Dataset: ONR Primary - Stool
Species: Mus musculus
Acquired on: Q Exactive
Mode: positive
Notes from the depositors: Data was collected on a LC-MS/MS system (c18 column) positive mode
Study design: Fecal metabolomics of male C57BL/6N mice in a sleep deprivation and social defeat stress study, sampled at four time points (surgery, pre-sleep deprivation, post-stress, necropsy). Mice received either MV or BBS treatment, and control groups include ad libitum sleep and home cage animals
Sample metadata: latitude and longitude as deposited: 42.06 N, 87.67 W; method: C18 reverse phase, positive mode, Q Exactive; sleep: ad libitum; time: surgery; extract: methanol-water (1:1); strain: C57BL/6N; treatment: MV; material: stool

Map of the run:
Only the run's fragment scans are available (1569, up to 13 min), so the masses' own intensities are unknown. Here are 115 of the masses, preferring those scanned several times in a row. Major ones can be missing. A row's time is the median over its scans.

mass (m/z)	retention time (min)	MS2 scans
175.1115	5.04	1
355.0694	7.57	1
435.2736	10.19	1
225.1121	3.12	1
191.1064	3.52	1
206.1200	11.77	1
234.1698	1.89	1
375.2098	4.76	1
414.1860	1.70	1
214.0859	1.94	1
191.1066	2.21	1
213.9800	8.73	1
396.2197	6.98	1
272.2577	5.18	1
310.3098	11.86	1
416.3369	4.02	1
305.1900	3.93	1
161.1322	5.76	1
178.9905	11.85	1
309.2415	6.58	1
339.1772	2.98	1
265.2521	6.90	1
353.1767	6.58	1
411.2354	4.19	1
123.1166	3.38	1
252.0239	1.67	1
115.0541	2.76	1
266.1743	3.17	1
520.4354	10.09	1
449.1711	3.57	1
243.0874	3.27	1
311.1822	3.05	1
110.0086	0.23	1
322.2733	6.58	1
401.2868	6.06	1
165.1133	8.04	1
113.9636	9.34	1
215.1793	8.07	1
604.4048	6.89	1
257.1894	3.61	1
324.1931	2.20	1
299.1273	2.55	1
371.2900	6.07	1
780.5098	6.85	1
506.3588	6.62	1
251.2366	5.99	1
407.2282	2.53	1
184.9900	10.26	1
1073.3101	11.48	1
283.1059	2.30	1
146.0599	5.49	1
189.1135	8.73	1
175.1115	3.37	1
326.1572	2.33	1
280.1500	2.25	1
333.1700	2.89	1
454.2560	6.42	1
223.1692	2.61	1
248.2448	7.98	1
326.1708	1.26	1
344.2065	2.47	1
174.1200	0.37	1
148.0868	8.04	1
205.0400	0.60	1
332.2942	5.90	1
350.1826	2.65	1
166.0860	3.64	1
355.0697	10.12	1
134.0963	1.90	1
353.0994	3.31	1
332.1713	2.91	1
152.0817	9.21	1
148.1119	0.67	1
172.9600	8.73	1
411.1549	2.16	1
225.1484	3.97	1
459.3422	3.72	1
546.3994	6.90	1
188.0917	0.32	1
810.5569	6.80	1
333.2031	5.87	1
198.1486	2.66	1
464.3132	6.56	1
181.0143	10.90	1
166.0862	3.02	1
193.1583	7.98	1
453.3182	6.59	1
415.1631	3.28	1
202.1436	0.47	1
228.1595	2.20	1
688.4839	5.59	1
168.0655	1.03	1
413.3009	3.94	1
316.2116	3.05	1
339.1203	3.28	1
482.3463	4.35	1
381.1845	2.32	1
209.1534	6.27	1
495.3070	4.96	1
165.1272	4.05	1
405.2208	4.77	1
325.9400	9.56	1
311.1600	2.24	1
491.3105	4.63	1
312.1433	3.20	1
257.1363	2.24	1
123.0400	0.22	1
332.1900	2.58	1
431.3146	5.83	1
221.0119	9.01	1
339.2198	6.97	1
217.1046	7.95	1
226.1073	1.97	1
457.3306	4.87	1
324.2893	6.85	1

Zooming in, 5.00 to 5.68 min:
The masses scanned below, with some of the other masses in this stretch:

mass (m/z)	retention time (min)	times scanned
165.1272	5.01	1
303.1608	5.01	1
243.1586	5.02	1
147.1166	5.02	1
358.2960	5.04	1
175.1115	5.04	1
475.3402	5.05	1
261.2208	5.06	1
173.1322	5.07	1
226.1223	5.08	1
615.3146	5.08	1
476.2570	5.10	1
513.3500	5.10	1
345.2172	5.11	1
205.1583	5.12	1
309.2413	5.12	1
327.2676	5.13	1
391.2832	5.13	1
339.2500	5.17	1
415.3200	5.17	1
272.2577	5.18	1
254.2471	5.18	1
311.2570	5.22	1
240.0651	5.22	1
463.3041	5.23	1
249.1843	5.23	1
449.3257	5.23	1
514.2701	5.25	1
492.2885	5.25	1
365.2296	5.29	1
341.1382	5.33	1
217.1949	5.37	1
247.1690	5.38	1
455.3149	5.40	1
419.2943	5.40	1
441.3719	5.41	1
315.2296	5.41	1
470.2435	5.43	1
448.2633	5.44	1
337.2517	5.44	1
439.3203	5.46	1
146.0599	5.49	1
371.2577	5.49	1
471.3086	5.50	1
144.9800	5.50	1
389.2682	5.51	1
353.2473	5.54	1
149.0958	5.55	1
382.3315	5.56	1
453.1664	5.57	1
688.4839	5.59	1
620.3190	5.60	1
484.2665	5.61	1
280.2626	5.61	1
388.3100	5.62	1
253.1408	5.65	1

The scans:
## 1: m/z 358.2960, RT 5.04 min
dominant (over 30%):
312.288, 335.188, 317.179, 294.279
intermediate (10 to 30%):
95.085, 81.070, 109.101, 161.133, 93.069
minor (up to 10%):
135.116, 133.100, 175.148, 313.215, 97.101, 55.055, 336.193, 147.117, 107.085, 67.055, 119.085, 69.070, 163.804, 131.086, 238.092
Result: Tentative composition C20H40NO4+. A better scan would help confirm this. (p = 0.86).
Peaks:
  312.288 C19H38NO2+ loss of CH2O2
  294.279 C19H36NO+ loss of CH2O2 + H2O
  175.148 C13H19+
  161.133 C12H17+
  147.117 C11H15+
  135.116 C10H15+
  133.100 C10H13+
  131.086 C10H11+
  119.085 C9H11+
  109.101 C8H13+
  107.085 C8H11+
  97.101 C7H13+
  95.085 C7H11+
  93.069 C7H9+
  81.070 C6H9+
  69.070 C5H9+
  67.055 C5H7+
  55.055 C4H7+

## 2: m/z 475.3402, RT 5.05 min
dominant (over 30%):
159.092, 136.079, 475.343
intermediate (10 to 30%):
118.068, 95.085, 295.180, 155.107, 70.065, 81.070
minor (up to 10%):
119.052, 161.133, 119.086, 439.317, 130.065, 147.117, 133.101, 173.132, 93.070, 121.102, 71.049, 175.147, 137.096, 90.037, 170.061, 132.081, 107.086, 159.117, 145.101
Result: Small ions: 173.132 C13H17+, 161.133 C12H17+, 159.117 C12H15+, 159.092 C10H11N2+, 155.107 C9H15O2+, 147.117 C11H15+, 145.101 C11H13+, 133.101 C10H13+, 132.081 C9H10N+, 130.065 C9H8N+, 121.102 C9H13+, 119.086 C9H11+, 107.086 C8H11+, 95.085 C7H11+, 93.070 C7H9+, 81.070 C6H9+, 71.049 C4H7O+, 70.065 C4H8N+. Possible markers: 159.092 (tryptophan immonium).

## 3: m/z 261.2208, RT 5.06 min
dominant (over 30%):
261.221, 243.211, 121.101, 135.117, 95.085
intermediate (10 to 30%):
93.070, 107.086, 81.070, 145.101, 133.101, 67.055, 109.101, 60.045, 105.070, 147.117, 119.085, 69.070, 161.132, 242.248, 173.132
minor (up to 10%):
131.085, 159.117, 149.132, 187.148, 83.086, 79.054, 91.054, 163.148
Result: A weak lead: FA 18:3, C18H30O2, [M+H-H2O]+. (p = 0.53).
Peaks:
  261.221 precursor
  243.211 C18H27+ loss of H2O
  187.148 C14H19+ loss of C4H10O
  173.132 C13H17+ loss of C5H12O
  163.148 C12H19+ loss of C6H10O
  161.132 C12H17+ loss of C6H12O
  159.117 C12H15+ loss of C6H14O
  149.132 C11H17+ loss of C7H12O
  147.117 C11H15+ loss of C7H14O
  145.101 C11H13+ loss of C7H16O
  135.117 C10H15+ loss of C8H14O
  133.101 C10H13+ loss of C8H16O
  131.085 C10H11+ loss of C8H18O
  121.101 C9H13+ loss of C9H16O
  119.085 C9H11+ loss of C9H18O
  109.101 C8H13+ loss of C10H16O
  107.086 C8H11+ loss of C10H18O
  105.070 C8H9+ loss of C10H20O
  95.085 C7H11+ loss of C11H18O
  93.070 C7H9+ loss of C11H20O
  91.054 C7H7+ loss of C11H22O
  83.086 C6H11+ loss of C12H18O
  81.070 C6H9+ loss of C12H20O
  79.054 C6H7+ loss of C12H22O
  69.070 C5H9+ loss of C13H20O
  67.055 C5H7+ loss of C13H22O

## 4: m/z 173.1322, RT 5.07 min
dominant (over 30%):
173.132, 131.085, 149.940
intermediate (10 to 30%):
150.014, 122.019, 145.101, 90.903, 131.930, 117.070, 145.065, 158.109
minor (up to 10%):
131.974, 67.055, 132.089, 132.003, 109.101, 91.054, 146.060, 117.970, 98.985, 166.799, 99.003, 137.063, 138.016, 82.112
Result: Composition C13H17+; not identified further.

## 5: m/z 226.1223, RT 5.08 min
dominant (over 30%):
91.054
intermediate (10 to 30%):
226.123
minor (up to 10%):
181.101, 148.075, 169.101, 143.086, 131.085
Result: Composition C15H16NO+; not identified further. (p = 1.00).
Peaks:
  226.123 precursor
  181.101 C14H13+ loss of CH3NO
  169.101 C13H13+ loss of C2H3NO
  148.075 C9H10NO+ loss of C6H6
  143.086 C11H11+ loss of C4H5NO
  131.085 C10H11+ loss of C5H5NO
  91.054 C7H7+ loss of C8H9NO

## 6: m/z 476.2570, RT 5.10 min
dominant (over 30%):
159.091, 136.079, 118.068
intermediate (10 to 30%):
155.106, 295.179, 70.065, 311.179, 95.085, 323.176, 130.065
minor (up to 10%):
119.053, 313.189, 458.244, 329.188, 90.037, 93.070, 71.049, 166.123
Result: Likely formula C25H37N3O4S ([M+H]+, ion C25H38N3O4S+). (p = 0.90).
Peaks:
  323.176 C20H23N2O2+
  295.179 C19H23N2O+ loss of C6H15NO3S
  166.123 C10H16NO+
  159.091 C10H11N2+
  155.106 C9H15O2+
  136.079 C5H14NOS+
  130.065 C9H8N+
  119.053 C5H11OS+
  118.068 C5H12NS+
  95.085 C7H11+
  93.070 C7H9+
  90.037 C3H8NS+
  71.049 C4H7O+
  70.065 C4H8N+

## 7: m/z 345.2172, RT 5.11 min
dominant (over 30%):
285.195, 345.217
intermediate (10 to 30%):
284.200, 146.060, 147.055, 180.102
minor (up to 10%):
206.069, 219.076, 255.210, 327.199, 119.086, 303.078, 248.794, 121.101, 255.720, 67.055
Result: Likely formula C20H28N2O3 ([M+H]+, ion C20H29N2O3+). A better scan would help confirm this. (p = 0.79).
Peaks:
  345.217 precursor
  285.195 C18H25N2O+ loss of C2H4O2
  284.200 C19H26NO+ loss of CH3NO2
  255.210 C19H27+ loss of CH2N2O3
  219.076 C11H11N2O3+ loss of C9H18
  180.102 C10H14NO2+ loss of C10H15NO
  147.055 C8H7N2O+ loss of C12H22O2
  146.060 C9H8NO+ loss of C11H21NO2
  121.101 C9H13+
  119.086 C9H11+
  67.055 C5H7+

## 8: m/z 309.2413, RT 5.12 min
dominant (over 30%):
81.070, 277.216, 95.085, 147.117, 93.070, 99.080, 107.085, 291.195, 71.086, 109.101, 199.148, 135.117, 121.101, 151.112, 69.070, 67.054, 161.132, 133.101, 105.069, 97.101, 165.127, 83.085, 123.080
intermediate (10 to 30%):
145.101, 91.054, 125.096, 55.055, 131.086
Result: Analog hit: FA 18:3;O | [M+H]+ | delta +14.0157 | +CH2. (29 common, 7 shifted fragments) That gives C19H32O3 ([M+H]+). Probably one more CH2 (methylated form or homolog); the site is not known. Treat the relationship as a lead only.
Peaks:
  277.216 C18H29O2+ loss of CH4O
  165.127 C11H17O+ loss of C8H16O2
  161.132 C12H17+ loss of C7H16O3
  151.112 C10H15O+ loss of C9H18O2
  147.117 C11H15+ loss of C8H18O3
  145.101 C11H13+
  135.117 C10H15+ loss of C9H18O3
  133.101 C10H13+ loss of C9H20O3
  131.086 C10H11+
  125.096 C8H13O+ loss of C11H20O2
  123.080 C8H11O+ loss of C11H22O2
  121.101 C9H13+ loss of C10H20O3
  109.101 C8H13+
  107.085 C8H11+
  105.069 C8H9+
  99.080 C6H11O+
  97.101 C7H13+
  95.085 C7H11+
  93.070 C7H9+
  91.054 C7H7+
  83.085 C6H11+
  81.070 C6H9+
  71.086 C5H11+
  69.070 C5H9+
  67.054 C5H7+
  55.055 C4H7+

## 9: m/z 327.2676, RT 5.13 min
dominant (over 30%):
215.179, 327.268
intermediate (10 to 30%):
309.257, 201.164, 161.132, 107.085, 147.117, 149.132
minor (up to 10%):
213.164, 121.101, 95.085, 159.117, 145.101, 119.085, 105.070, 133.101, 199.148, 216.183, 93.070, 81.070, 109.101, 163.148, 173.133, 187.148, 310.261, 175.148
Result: Composition C23H35O+; not identified further. (p = 1.00).
Peaks:
  327.268 precursor
  309.257 C23H33+ loss of H2O
  215.179 C16H23+ loss of C7H12O
  213.164 C16H21+ loss of C7H14O
  201.164 C15H21+ loss of C8H14O
  199.148 C15H19+ loss of C8H16O
  187.148 C14H19+ loss of C9H16O
  175.148 C13H19+ loss of C10H16O
  173.133 C13H17+ loss of C10H18O
  163.148 C12H19+ loss of C11H16O
  161.132 C12H17+ loss of C11H18O
  159.117 C12H15+ loss of C11H20O
  149.132 C11H17+ loss of C12H18O
  147.117 C11H15+ loss of C12H20O
  145.101 C11H13+ loss of C12H22O
  133.101 C10H13+ loss of C13H22O
  121.101 C9H13+
  119.085 C9H11+
  109.101 C8H13+
  107.085 C8H11+
  105.070 C8H9+
  95.085 C7H11+
  93.070 C7H9+
  81.070 C6H9+

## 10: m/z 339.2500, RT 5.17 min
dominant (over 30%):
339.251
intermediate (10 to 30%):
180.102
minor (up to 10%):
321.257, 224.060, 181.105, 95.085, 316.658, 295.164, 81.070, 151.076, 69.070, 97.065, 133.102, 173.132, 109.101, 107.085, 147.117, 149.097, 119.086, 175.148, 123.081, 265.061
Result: Composition C18H36NaO4+; not identified further.

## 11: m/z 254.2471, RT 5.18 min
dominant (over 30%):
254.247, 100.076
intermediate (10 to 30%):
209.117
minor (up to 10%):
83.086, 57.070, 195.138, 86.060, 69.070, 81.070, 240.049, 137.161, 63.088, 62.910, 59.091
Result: Tentative composition C16H32NO+. (p = 0.80).
Peaks:
  254.247 precursor
  100.076 C5H10NO+ loss of C11H22
  86.060 C4H8NO+ loss of C12H24
  83.086 C6H11+ loss of C10H21NO
  81.070 C6H9+ loss of C10H23NO
  69.070 C5H9+ loss of C11H23NO
  57.070 C4H9+ loss of C12H23NO

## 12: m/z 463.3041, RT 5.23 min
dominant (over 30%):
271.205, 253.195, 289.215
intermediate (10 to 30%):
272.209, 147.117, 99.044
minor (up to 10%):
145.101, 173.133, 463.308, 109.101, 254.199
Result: Likely formula C27H42O6 ([M+H]+, ion C27H43O6+). (p = 0.84).
Peaks:
  463.308 precursor
  289.215 C19H29O2+ loss of C8H14O4
  271.205 C19H27O+ loss of C8H16O5
  253.195 C19H25+
  173.133 C13H17+
  147.117 C11H15+
  145.101 C11H13+
  109.101 C8H13+
  99.044 C5H7O2+

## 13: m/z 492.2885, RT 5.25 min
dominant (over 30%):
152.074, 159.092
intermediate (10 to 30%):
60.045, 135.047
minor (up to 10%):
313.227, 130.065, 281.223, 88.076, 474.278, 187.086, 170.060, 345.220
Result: Tentative composition C26H42N3O4S+. (p = 0.57).
Peaks:
  474.278 C26H40N3O3S+ loss of H2O
  313.227 C20H29N2O+ loss of C6H13NO3S
  281.223 C16H29N2O2+
  187.086 C11H11N2O+
  159.092 C10H11N2+
  152.074 C5H14NO2S+
  135.047 C5H11O2S+
  130.065 C9H8N+
  88.076 C4H10NO+
  60.045 C2H6NO+
Chance of each structure for C26H41N3O4S [M+H]+:
  0.17 CCCCCCCCCC(=O)NC(Cc1c[nH]c2ccccc12)C(=O)NC(CO)CCS(C)=O (in silico)
  0.83 something else

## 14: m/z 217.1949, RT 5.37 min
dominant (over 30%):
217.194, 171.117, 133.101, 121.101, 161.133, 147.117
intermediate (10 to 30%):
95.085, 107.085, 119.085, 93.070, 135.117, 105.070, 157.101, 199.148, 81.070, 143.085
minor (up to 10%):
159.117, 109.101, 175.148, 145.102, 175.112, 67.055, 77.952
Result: Composition C16H25+; not identified further. (p = 1.00).
Peaks:
  217.194 precursor
  175.148 C13H19+ loss of C3H6
  161.133 C12H17+ loss of C4H8
  159.117 C12H15+ loss of C4H10
  147.117 C11H15+ loss of C5H10
  145.102 C11H13+ loss of C5H12
  135.117 C10H15+ loss of C6H10
  133.101 C10H13+ loss of C6H12
  121.101 C9H13+ loss of C7H12
  119.085 C9H11+ loss of C7H14
  109.101 C8H13+ loss of C8H12
  107.085 C8H11+ loss of C8H14
  105.070 C8H9+ loss of C8H16
  95.085 C7H11+ loss of C9H14
  93.070 C7H9+ loss of C9H16
  81.070 C6H9+ loss of C10H16
  67.055 C5H7+ loss of C11H18

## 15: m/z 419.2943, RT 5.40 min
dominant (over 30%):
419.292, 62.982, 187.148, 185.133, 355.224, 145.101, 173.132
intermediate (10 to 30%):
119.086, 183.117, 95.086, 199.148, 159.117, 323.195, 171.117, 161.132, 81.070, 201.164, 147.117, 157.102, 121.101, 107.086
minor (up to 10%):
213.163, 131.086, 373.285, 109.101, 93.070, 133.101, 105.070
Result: Composition C29H39O2+; not identified further. (p = 0.91).
Peaks:
  419.292 precursor
  213.163 C16H21+
  201.164 C15H21+
  199.148 C15H19+
  187.148 C14H19+
  185.133 C14H17+
  183.117 C14H15+
  173.132 C13H17+
  171.117 C13H15+
  161.132 C12H17+
  159.117 C12H15+
  157.102 C12H13+
  147.117 C11H15+
  145.101 C11H13+
  133.101 C10H13+
  131.086 C10H11+
  121.101 C9H13+
  119.086 C9H11+
  109.101 C8H13+
  107.086 C8H11+
  105.070 C8H9+
  95.086 C7H11+
  93.070 C7H9+
  81.070 C6H9+

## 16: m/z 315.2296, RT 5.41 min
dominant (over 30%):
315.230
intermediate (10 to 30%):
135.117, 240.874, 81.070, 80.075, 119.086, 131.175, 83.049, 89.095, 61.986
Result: Tentative composition C19H32NaO2+. A better scan would help confirm this. (p = 0.76).
Peaks:
  315.230 precursor
  135.117 C10H15+ loss of C9H17NaO2
  119.086 C9H11+ loss of C10H21NaO2
  89.095 C5H13O+
  83.049 C5H7O+
  81.070 C6H9+

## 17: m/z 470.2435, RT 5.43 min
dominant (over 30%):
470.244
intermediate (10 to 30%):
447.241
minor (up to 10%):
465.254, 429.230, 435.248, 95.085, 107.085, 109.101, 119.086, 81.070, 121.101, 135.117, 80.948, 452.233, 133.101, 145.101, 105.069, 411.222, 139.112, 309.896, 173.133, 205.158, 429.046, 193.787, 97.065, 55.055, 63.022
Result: Small ions: 173.133 C13H17+, 145.101 C11H13+, 139.112 C9H15O+, 135.117 C10H15+, 133.101 C10H13+, 121.101 C9H13+, 119.086 C9H11+, 109.101 C8H13+, 107.085 C8H11+, 105.069 C8H9+, 97.065 C6H9O+, 95.085 C7H11+, 81.070 C6H9+.

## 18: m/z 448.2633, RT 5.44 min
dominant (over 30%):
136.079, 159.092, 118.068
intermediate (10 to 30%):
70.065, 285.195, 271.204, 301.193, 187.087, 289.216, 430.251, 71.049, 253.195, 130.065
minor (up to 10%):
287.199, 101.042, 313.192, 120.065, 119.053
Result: Formula candidates: C24H38N3O3S+ 0.16. Small ions: 159.092 C10H11N2+, 130.065 C9H8N+, 120.065 C4H10NO3+, 71.049 C4H7O+, 70.065 C4H8N+. Possible markers: 159.092 (tryptophan immonium), 70.065 (proline immonium).

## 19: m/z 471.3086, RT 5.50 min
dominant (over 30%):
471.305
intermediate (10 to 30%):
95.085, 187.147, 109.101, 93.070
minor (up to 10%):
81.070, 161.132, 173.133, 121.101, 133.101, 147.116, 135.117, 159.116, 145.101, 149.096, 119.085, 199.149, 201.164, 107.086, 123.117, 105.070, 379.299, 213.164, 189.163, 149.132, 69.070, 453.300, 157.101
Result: Formula candidates: C29H43O5+ 0.77; C22H48O8P+ 0.18. If C29H43O5+: assigned ions: 453.300 C29H41O4+, 379.299 C27H39O+, 213.164 C16H21+, 201.164 C15H21+, 199.149 C15H19+, 189.163 C14H21+, 187.147 C14H19+, 173.133 C13H17+, 161.132 C12H17+, 159.116 C12H15+, 157.101 C12H13+, 149.132 C11H17+, 149.096 C10H13O+, 147.116 C11H15+, 145.101 C11H13+, 135.117 C10H15+, 133.101 C10H13+, 123.117 C9H15+, 121.101 C9H13+, 119.085 C9H11+, 109.101 C8H13+, 107.086 C8H11+, 105.070 C8H9+, 95.085 C7H11+, 93.070 C7H9+, 81.070 C6H9+, 69.070 C5H9+.

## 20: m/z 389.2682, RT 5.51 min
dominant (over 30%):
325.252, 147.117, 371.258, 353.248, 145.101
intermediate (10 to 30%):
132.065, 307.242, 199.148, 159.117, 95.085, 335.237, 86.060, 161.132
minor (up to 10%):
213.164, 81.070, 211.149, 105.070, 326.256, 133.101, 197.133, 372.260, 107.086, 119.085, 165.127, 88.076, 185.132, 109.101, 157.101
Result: Likely formula C24H36O4 ([M+H]+, ion C24H37O4+). (p = 0.90).
Peaks:
  371.258 C24H35O3+ loss of H2O
  353.248 C24H33O2+ loss of 2 H2O
  335.237 C24H31O+ loss of 3 H2O
  325.252 C23H33O+ loss of CH2O2 + H2O
  307.242 C23H31+
  213.164 C16H21+ loss of C8H16O4
  199.148 C15H19+ loss of C9H18O4
  197.133 C15H17+ loss of C9H20O4
  185.132 C14H17+
  165.127 C11H17O+
  161.132 C12H17+
  159.117 C12H15+
  157.101 C12H13+
  147.117 C11H15+
  145.101 C11H13+
  133.101 C10H13+
  119.085 C9H11+
  109.101 C8H13+
  107.086 C8H11+
  105.070 C8H9+
  95.085 C7H11+
  81.070 C6H9+
Chance of each structure for C24H36O4 [M+H]+:
  0.63 3,12-Diketocholanic acid, CC(CCC(=O)O)C1CCC2C3CCC4CC(=O)CCC4(C)C3CC(=O)C12C
  0.04 3,7-Diketocholanic acid, CC(CCC(=O)O)C1CCC2C3C(=O)CC4CC(=O)CCC4(C)C3CCC12C
  0.33 something else

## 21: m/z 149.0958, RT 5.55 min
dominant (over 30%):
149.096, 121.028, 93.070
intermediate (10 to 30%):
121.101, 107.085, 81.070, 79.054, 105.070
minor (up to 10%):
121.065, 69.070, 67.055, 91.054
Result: Composition C10H13O+; not identified further. (p = 1.00).
Peaks:
  149.096 precursor
  121.101 C9H13+ loss of CO
  121.065 C8H9O+ loss of C2H4
  107.085 C8H11+ loss of C2H2O
  105.070 C8H9+ loss of C2H4O
  93.070 C7H9+ loss of C3H4O
  91.054 C7H7+ loss of C3H6O
  81.070 C6H9+ loss of C4H4O
  79.054 C6H7+ loss of C4H6O
  69.070 C5H9+ loss of C5H4O
  67.055 C5H7+ loss of C5H6O
Chance of each structure for C10H14O2 [M+H-H2O]+:
  0.14 Perillic acid, C=C(C)C1CC=C(C(=O)O)CC1
  0.86 something else

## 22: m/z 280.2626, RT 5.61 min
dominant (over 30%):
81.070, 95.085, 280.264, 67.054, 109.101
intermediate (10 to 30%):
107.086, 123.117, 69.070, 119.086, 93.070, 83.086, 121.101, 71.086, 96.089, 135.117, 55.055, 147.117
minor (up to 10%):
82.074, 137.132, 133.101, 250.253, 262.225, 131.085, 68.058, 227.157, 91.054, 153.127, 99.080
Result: A weak lead: SPB 18:2;O2, C18H35NO2, [M+H-H2O]+. (p = 0.63).
Peaks:
  280.264 precursor
  250.253 C17H32N+ loss of CH2O
  153.127 C10H17O+ loss of C8H17N
  147.117 C11H15+
  137.132 C10H17+ loss of C8H17NO
  135.117 C10H15+ loss of C8H19NO
  133.101 C10H13+
  131.085 C10H11+
  123.117 C9H15+ loss of C9H19NO
  121.101 C9H13+ loss of C9H21NO
  119.086 C9H11+
  109.101 C8H13+ loss of C10H21NO
  107.086 C8H11+ loss of C10H23NO
  99.080 C6H11O+ loss of C12H23N
  95.085 C7H11+ loss of C11H23NO
  93.070 C7H9+ loss of C11H25NO
  91.054 C7H7+
  83.086 C6H11+ loss of C12H23NO
  81.070 C6H9+ loss of C12H25NO
  71.086 C5H11+
  69.070 C5H9+
  67.054 C5H7+
  55.055 C4H7+

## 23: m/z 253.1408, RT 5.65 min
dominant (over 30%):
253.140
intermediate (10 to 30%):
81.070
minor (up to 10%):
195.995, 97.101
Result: Tentative composition C12H22NaO4+. (p = 0.56).
Peaks:
  253.140 precursor
  97.101 C7H13+ loss of C5H9NaO4
  81.070 C6H9+ loss of C6H13NaO4

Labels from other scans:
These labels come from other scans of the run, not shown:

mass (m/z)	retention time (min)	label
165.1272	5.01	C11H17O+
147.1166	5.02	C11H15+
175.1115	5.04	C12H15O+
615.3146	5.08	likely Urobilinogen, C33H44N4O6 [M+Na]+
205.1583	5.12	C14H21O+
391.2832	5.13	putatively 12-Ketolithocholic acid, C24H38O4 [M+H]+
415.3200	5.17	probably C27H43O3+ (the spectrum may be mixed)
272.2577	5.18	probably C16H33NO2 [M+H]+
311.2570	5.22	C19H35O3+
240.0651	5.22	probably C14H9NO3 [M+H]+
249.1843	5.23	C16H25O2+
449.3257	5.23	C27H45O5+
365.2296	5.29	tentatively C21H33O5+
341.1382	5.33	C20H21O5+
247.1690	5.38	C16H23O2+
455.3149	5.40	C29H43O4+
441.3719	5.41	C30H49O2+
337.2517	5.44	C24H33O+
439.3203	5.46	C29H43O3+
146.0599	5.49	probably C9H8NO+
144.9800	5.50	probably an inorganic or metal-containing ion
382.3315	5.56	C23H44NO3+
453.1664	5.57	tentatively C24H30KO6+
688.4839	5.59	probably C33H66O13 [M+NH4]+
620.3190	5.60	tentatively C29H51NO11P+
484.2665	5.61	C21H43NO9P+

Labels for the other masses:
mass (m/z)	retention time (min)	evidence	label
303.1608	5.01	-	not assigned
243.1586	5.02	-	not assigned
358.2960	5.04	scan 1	tentatively C20H40NO4+
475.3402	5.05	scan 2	not assigned
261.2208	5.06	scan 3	tentatively FA 18:3, C18H30O2 [M+H-H2O]+
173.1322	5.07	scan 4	probably C13H17+
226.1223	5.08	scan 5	C15H16NO+
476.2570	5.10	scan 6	probably C25H37N3O4S [M+H]+
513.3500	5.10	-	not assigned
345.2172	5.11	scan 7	probably C20H28N2O3 [M+H]+
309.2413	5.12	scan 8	probably C19H32O3 [M+H]+
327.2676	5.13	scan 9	C23H35O+
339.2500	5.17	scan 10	probably C18H36NaO4+
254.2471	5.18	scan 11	tentatively C16H32NO+
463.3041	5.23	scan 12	probably C27H42O6 [M+H]+
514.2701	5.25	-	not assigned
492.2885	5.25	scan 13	tentatively C26H42N3O4S+
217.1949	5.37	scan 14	C16H25+
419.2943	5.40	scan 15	C29H39O2+
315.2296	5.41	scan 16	tentatively C19H32NaO2+
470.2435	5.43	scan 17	not assigned
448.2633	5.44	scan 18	not assigned
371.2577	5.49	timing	probably [M+H-H2O]+ of the molecule that gives 389.2682 (C24H36O4)
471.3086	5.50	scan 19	not assigned
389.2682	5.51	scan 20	probably C24H36O4 [M+H]+
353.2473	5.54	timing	probably [M+H-2H2O]+ of the molecule that gives 389.2682 (C24H36O4)
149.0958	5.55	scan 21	C10H13O+
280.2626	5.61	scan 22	tentatively SPB 18:2;O2, C18H35NO2 [M+H-H2O]+
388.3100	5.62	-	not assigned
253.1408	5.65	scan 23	tentatively C12H22NaO4+

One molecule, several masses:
- At 5.51 min, 3 masses probably come from one molecule, C24H36O4: 389.2682 [M+H]+, 371.2577 [M+H-H2O]+ and 353.2473 [M+H-2H2O]+.